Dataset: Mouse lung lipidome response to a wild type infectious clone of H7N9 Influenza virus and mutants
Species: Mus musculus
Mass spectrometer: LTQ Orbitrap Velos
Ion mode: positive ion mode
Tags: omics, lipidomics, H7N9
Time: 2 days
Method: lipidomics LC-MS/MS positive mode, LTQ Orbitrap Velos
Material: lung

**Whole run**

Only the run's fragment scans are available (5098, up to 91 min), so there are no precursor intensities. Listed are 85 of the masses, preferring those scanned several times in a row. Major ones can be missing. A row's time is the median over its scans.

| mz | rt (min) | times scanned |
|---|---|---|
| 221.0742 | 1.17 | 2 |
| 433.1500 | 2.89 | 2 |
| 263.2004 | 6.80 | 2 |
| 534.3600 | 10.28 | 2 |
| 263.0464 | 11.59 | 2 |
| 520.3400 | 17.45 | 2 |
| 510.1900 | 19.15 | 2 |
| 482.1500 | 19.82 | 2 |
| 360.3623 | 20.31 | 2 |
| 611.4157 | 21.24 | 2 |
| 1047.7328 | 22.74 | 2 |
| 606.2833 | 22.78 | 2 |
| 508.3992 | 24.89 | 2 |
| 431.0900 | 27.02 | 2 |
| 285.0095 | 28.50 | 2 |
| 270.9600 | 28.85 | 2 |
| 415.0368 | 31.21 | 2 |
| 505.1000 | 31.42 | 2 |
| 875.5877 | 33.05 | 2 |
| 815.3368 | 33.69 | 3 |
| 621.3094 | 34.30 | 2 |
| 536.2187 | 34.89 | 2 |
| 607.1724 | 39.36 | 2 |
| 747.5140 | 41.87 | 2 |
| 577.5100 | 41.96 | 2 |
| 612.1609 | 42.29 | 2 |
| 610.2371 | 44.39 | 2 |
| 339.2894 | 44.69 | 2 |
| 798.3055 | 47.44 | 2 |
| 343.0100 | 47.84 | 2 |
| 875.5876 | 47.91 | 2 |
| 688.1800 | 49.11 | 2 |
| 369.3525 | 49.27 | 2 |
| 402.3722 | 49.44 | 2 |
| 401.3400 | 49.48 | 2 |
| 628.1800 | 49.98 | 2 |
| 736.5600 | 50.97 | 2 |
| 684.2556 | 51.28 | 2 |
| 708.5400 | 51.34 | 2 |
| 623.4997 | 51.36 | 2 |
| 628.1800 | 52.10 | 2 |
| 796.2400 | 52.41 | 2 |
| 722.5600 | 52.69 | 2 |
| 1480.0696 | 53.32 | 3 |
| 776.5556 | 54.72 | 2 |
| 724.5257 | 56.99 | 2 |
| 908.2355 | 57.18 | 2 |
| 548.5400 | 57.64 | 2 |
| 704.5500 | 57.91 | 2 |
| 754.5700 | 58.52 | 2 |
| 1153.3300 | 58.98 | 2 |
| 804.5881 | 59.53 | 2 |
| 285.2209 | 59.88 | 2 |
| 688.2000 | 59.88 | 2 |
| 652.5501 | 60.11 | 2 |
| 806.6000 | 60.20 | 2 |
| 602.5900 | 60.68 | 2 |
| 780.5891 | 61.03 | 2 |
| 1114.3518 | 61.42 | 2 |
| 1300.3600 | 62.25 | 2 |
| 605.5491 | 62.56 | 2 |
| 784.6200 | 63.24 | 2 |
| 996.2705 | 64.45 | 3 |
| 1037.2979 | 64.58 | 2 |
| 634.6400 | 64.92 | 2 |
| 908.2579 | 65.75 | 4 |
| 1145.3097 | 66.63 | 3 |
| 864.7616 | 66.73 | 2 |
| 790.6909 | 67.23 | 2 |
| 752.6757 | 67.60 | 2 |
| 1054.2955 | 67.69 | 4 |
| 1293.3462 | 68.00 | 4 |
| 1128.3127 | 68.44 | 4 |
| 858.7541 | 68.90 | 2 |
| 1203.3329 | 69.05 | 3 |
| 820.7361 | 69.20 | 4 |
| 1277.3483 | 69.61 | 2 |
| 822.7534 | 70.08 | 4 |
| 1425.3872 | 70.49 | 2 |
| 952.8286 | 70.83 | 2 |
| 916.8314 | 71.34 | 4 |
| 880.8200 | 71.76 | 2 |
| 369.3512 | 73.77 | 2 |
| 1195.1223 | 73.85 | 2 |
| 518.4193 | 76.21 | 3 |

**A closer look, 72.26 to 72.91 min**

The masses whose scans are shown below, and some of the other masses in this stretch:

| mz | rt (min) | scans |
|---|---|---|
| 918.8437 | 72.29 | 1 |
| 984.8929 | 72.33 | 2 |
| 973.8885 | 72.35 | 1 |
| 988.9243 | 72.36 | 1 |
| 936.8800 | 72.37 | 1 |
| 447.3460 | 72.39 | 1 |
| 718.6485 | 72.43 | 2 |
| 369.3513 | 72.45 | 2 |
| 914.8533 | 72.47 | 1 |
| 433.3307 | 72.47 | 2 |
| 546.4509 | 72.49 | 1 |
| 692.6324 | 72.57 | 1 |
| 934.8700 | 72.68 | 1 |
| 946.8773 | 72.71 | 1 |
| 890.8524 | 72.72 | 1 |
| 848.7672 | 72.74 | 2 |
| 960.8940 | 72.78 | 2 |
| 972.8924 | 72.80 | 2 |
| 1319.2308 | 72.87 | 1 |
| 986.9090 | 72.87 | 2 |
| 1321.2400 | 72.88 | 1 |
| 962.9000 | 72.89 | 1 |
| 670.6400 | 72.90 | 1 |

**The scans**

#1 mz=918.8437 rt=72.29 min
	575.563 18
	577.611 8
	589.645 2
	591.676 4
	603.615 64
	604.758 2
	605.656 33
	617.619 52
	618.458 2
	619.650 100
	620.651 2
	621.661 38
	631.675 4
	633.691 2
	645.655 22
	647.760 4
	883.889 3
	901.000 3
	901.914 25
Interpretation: Best ion formula, uncertain: C58H112NO6+. This scan alone may not settle the call.

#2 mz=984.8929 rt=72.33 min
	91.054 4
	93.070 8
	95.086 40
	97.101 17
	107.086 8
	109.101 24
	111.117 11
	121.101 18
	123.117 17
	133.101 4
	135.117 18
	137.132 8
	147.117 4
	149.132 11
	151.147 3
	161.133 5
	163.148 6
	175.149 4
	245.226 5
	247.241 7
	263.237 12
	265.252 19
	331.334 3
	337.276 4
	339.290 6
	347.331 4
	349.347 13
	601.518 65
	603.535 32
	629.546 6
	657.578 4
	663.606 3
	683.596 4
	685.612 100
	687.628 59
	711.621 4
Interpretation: Lipid: TG 60:4 (C63H114O6, [M+NH4]+). Only the total of carbons and double bonds is known.
Peak formulas, by exact mass:
91.054: C7H7+
93.070: C7H9+
95.086: C7H11+
97.101: C7H13+
107.086: C8H11+
109.101: C8H13+
111.117: C8H15+
121.101: C9H13+
123.117: C9H15+
135.117: C10H15+
137.132: C10H17+
147.117: C11H15+
149.132: C11H17+
161.133: C12H17+
163.148: C12H19+
175.149: C13H19+
245.226: C18H29+
247.241: C18H31+
263.237: C18H31O+
265.252: C18H33O+
337.276: C21H37O3+
339.290: C21H39O3+
349.347: C24H45O+
601.518: C39H69O4+
603.535: C39H71O4+
683.596: C45H79O4+
685.612: C45H81O4+
687.628: C45H83O4+

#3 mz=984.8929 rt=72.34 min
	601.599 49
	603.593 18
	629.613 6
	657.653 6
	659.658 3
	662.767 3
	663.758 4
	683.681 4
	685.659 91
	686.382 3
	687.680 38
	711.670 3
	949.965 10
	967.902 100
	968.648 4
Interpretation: Ion formula C63H118NO6+; adduct and structure open. This scan alone may not settle the call.

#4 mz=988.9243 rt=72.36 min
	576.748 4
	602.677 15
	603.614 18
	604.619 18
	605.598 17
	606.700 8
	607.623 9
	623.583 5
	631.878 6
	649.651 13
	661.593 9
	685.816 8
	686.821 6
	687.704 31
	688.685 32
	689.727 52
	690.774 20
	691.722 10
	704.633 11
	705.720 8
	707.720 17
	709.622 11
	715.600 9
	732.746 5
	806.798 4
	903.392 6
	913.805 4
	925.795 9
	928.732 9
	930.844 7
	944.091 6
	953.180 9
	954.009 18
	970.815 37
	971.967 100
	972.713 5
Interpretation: Best ion formula, uncertain: C63H122NO6+.

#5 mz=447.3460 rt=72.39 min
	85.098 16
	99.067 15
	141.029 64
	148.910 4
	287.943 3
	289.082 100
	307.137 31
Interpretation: Best ion formula, uncertain: C28H47O4+. This scan alone may not settle the call. Much of the strong signal is not assigned to this ion.

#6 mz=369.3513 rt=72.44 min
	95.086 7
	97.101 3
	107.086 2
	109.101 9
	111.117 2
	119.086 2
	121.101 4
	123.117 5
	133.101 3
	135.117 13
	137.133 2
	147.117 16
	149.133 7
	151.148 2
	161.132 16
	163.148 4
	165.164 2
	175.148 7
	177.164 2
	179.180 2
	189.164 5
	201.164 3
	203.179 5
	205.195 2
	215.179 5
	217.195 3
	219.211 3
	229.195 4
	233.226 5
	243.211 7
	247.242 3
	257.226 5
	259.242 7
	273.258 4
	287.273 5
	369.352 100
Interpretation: Ion formula C27H45+; adduct and structure open.
Peak formulas, by exact mass:
95.086: C7H11+
97.101: C7H13+
107.086: C8H11+
109.101: C8H13+
111.117: C8H15+
119.086: C9H11+
121.101: C9H13+
123.117: C9H15+
133.101: C10H13+
135.117: C10H15+
137.133: C10H17+
147.117: C11H15+
149.133: C11H17+
151.148: C11H19+
161.132: C12H17+
163.148: C12H19+
165.164: C12H21+
175.148: C13H19+
177.164: C13H21+
179.180: C13H23+
189.164: C14H21+
201.164: C15H21+
203.179: C15H23+
205.195: C15H25+
215.179: C16H23+
217.195: C16H25+
219.211: C16H27+
229.195: C17H25+
233.226: C17H29+
243.211: C18H27+
247.242: C18H31+
257.226: C19H29+
259.242: C19H31+
273.258: C20H33+ (C7H12 lost)
287.273: C21H35+ (C6H10 lost)
369.352: precursor

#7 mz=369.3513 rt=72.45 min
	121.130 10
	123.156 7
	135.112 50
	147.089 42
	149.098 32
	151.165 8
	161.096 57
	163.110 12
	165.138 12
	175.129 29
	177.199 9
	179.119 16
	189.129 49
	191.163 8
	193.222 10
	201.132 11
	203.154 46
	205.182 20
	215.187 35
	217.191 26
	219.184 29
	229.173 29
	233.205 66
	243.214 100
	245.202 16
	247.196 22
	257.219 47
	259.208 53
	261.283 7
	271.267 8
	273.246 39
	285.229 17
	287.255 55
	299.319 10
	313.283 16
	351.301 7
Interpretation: Ion formula C27H45+; adduct and structure open. This scan alone may not settle the call. Much of the strong signal is not assigned to this ion.

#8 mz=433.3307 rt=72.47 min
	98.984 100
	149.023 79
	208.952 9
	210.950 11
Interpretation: Best ion formula, uncertain: C27H45O4+. Much of the strong signal is not assigned to this ion.

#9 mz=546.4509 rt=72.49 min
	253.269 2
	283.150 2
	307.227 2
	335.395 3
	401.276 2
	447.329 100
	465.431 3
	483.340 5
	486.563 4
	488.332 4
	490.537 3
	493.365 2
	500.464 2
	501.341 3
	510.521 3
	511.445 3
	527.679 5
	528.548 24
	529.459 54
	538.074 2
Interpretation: Best ion formula, uncertain: C34H60NO4+. This scan alone may not settle the call. Much of the strong signal is not assigned to this ion.

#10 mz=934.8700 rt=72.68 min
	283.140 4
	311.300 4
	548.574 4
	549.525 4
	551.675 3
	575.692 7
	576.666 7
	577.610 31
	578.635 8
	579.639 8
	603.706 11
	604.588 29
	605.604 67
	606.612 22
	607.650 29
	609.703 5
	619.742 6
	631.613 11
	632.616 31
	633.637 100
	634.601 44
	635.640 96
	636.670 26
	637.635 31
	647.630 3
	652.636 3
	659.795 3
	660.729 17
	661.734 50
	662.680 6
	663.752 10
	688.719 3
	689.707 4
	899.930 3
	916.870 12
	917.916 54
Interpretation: Best ion formula, uncertain: C59H114NO6+. What was isolated is the M+2 isotope of that ion.

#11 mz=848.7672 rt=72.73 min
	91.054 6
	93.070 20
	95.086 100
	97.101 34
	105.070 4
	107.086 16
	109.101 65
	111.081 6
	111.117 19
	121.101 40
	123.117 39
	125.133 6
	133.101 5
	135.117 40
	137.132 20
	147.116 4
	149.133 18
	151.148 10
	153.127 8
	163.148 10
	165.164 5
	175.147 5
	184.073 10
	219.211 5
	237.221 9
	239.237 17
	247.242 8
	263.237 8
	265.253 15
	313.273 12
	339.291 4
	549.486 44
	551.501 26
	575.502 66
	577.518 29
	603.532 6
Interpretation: Lipid: TG 50:2 (C53H98O6, [M+NH4]+). Sum composition; the individual chains are not resolved.
Peak formulas, by exact mass:
91.054: C7H7+
93.070: C7H9+
95.086: C7H11+
97.101: C7H13+
107.086: C8H11+
109.101: C8H13+
111.081: C7H11O+
111.117: C8H15+
121.101: C9H13+
123.117: C9H15+
125.133: C9H17+
133.101: C10H13+
135.117: C10H15+
137.132: C10H17+
149.133: C11H17+
151.148: C11H19+
153.127: C10H17O+
163.148: C12H19+
165.164: C12H21+
175.147: C13H19+
219.211: C16H27+
237.221: C16H29O+
239.237: C16H31O+
247.242: C18H31+
263.237: C18H31O+
265.253: C18H33O+
313.273: C19H37O3+
549.486: C35H65O4+
551.501: C35H67O4+
575.502: C37H67O4+
577.518: C37H69O4+
603.532: C39H71O4+

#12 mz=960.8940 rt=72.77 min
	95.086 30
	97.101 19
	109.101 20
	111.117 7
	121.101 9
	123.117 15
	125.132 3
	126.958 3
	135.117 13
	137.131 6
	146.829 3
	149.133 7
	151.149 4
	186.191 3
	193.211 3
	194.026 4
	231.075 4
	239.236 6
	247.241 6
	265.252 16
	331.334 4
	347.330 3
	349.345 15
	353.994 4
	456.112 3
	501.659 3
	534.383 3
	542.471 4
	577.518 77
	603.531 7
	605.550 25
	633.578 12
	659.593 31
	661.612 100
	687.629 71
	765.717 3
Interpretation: [M+NH4]+ of TG 58:2, C61H114O6 (rule-based lipid annotation). Sum composition; the individual chains are not resolved.
Peak formulas, by exact mass:
95.086: C7H11+
97.101: C7H13+
109.101: C8H13+
111.117: C8H15+
121.101: C9H13+
123.117: C9H15+
135.117: C10H15+
149.133: C11H17+
151.149: C11H19+
239.236: C16H31O+
247.241: C18H31+
265.252: C18H33O+
331.334: C24H43+
349.345: C24H45O+
577.518: C37H69O4+
605.550: C39H73O4+
661.612: C43H81O4+
687.629: C45H83O4+

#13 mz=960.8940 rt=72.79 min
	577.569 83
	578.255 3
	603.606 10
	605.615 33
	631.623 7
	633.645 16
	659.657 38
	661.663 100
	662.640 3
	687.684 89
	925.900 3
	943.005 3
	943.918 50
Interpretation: Best ion formula, uncertain: C61H118NO6+. This scan alone may not settle the call.

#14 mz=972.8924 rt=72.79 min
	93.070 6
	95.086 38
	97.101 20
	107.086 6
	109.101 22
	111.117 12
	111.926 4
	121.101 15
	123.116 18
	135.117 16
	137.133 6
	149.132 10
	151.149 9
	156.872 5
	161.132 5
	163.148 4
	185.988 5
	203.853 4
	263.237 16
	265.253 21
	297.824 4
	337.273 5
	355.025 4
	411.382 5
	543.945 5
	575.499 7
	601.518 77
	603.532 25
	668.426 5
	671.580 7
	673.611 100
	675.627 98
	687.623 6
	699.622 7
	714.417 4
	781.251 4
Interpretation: Lipid: TG 59:3 (C62H114O6, [M+NH4]+). Sum composition; the individual chains are not resolved.
Peak formulas, by exact mass:
93.070: C7H9+
95.086: C7H11+
97.101: C7H13+
107.086: C8H11+
109.101: C8H13+
111.117: C8H15+
121.101: C9H13+
123.116: C9H15+
135.117: C10H15+
137.133: C10H17+
149.132: C11H17+
151.149: C11H19+
161.132: C12H17+
163.148: C12H19+
263.237: C18H31O+
265.253: C18H33O+
337.273: C21H37O3+
411.382: C26H51O3+
601.518: C39H69O4+
603.532: C39H71O4+
673.611: C44H81O4+
675.627: C44H83O4+

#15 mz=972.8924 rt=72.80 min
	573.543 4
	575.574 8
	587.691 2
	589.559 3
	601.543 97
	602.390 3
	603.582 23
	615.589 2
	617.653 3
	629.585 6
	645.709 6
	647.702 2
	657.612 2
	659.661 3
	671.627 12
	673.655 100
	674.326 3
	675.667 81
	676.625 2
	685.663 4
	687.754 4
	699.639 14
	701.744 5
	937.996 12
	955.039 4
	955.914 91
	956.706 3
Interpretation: Ion formula C62H118NO6+; adduct and structure open. This scan alone may not settle the call.

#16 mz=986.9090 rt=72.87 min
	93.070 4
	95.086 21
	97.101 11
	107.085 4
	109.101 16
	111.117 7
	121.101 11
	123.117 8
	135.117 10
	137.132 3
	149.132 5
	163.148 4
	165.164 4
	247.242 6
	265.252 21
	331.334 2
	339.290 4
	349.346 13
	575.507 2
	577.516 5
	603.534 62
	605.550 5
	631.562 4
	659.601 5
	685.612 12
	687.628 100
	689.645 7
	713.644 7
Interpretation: Lipid: TG 60:3 (C63H116O6, [M+NH4]+). Sum composition; the individual chains are not resolved.
Peak formulas, by exact mass:
95.086: C7H11+
97.101: C7H13+
109.101: C8H13+
111.117: C8H15+
121.101: C9H13+
123.117: C9H15+
135.117: C10H15+
149.132: C11H17+
165.164: C12H21+
247.242: C18H31+
265.252: C18H33O+
349.346: C24H45O+
577.516: C37H69O4+
603.534: C39H71O4+
605.550: C39H73O4+
659.601: C43H79O4+
685.612: C45H81O4+
687.628: C45H83O4+
689.645: C45H85O4+
713.644: C47H85O4+

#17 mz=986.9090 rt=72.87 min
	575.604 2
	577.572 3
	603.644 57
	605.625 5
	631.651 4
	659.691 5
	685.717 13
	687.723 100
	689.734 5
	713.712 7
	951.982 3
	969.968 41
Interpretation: Ion formula C63H120NO6+; adduct and structure open. Likely class: Glycerolipids. This scan alone may not settle the call.
Peak formulas, by exact mass:
603.644: C42H83O+
605.625: C41H81O2+

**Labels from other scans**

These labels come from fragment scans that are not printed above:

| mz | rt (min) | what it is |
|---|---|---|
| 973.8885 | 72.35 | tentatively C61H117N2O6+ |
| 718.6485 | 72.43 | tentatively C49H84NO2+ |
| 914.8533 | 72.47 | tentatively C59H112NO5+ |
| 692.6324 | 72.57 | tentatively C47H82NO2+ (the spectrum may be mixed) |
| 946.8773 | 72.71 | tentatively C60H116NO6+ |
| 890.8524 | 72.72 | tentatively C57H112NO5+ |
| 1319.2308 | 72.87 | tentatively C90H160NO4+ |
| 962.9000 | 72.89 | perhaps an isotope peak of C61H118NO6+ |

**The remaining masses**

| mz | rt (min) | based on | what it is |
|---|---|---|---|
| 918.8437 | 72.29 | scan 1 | tentatively C58H112NO6+ |
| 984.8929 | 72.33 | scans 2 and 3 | TG 60:4, C63H114O6 [M+NH4]+ |
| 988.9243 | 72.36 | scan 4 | tentatively C63H122NO6+ |
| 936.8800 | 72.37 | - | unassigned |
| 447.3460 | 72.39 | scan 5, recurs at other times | tentatively C28H47O4+ (the spectrum may be mixed) (perhaps background, or a peak's tail) |
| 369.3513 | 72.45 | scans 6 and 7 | C27H45+ |
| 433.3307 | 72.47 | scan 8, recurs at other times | tentatively C27H45O4+ (the spectrum may be mixed) (perhaps background, or a peak's tail) |
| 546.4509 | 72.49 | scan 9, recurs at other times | tentatively C34H60NO4+ (the spectrum may be mixed) (perhaps background, or a peak's tail) |
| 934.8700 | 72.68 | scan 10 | perhaps an isotope peak of C59H114NO6+ |
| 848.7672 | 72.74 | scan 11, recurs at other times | TG 50:2, C53H98O6 [M+NH4]+ (perhaps background, or a peak's tail) |
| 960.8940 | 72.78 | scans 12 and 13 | TG 58:2, C61H114O6 [M+NH4]+ |
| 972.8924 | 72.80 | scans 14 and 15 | TG 59:3, C62H114O6 [M+NH4]+ |
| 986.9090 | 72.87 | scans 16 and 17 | TG 60:3, C63H116O6 [M+NH4]+ |
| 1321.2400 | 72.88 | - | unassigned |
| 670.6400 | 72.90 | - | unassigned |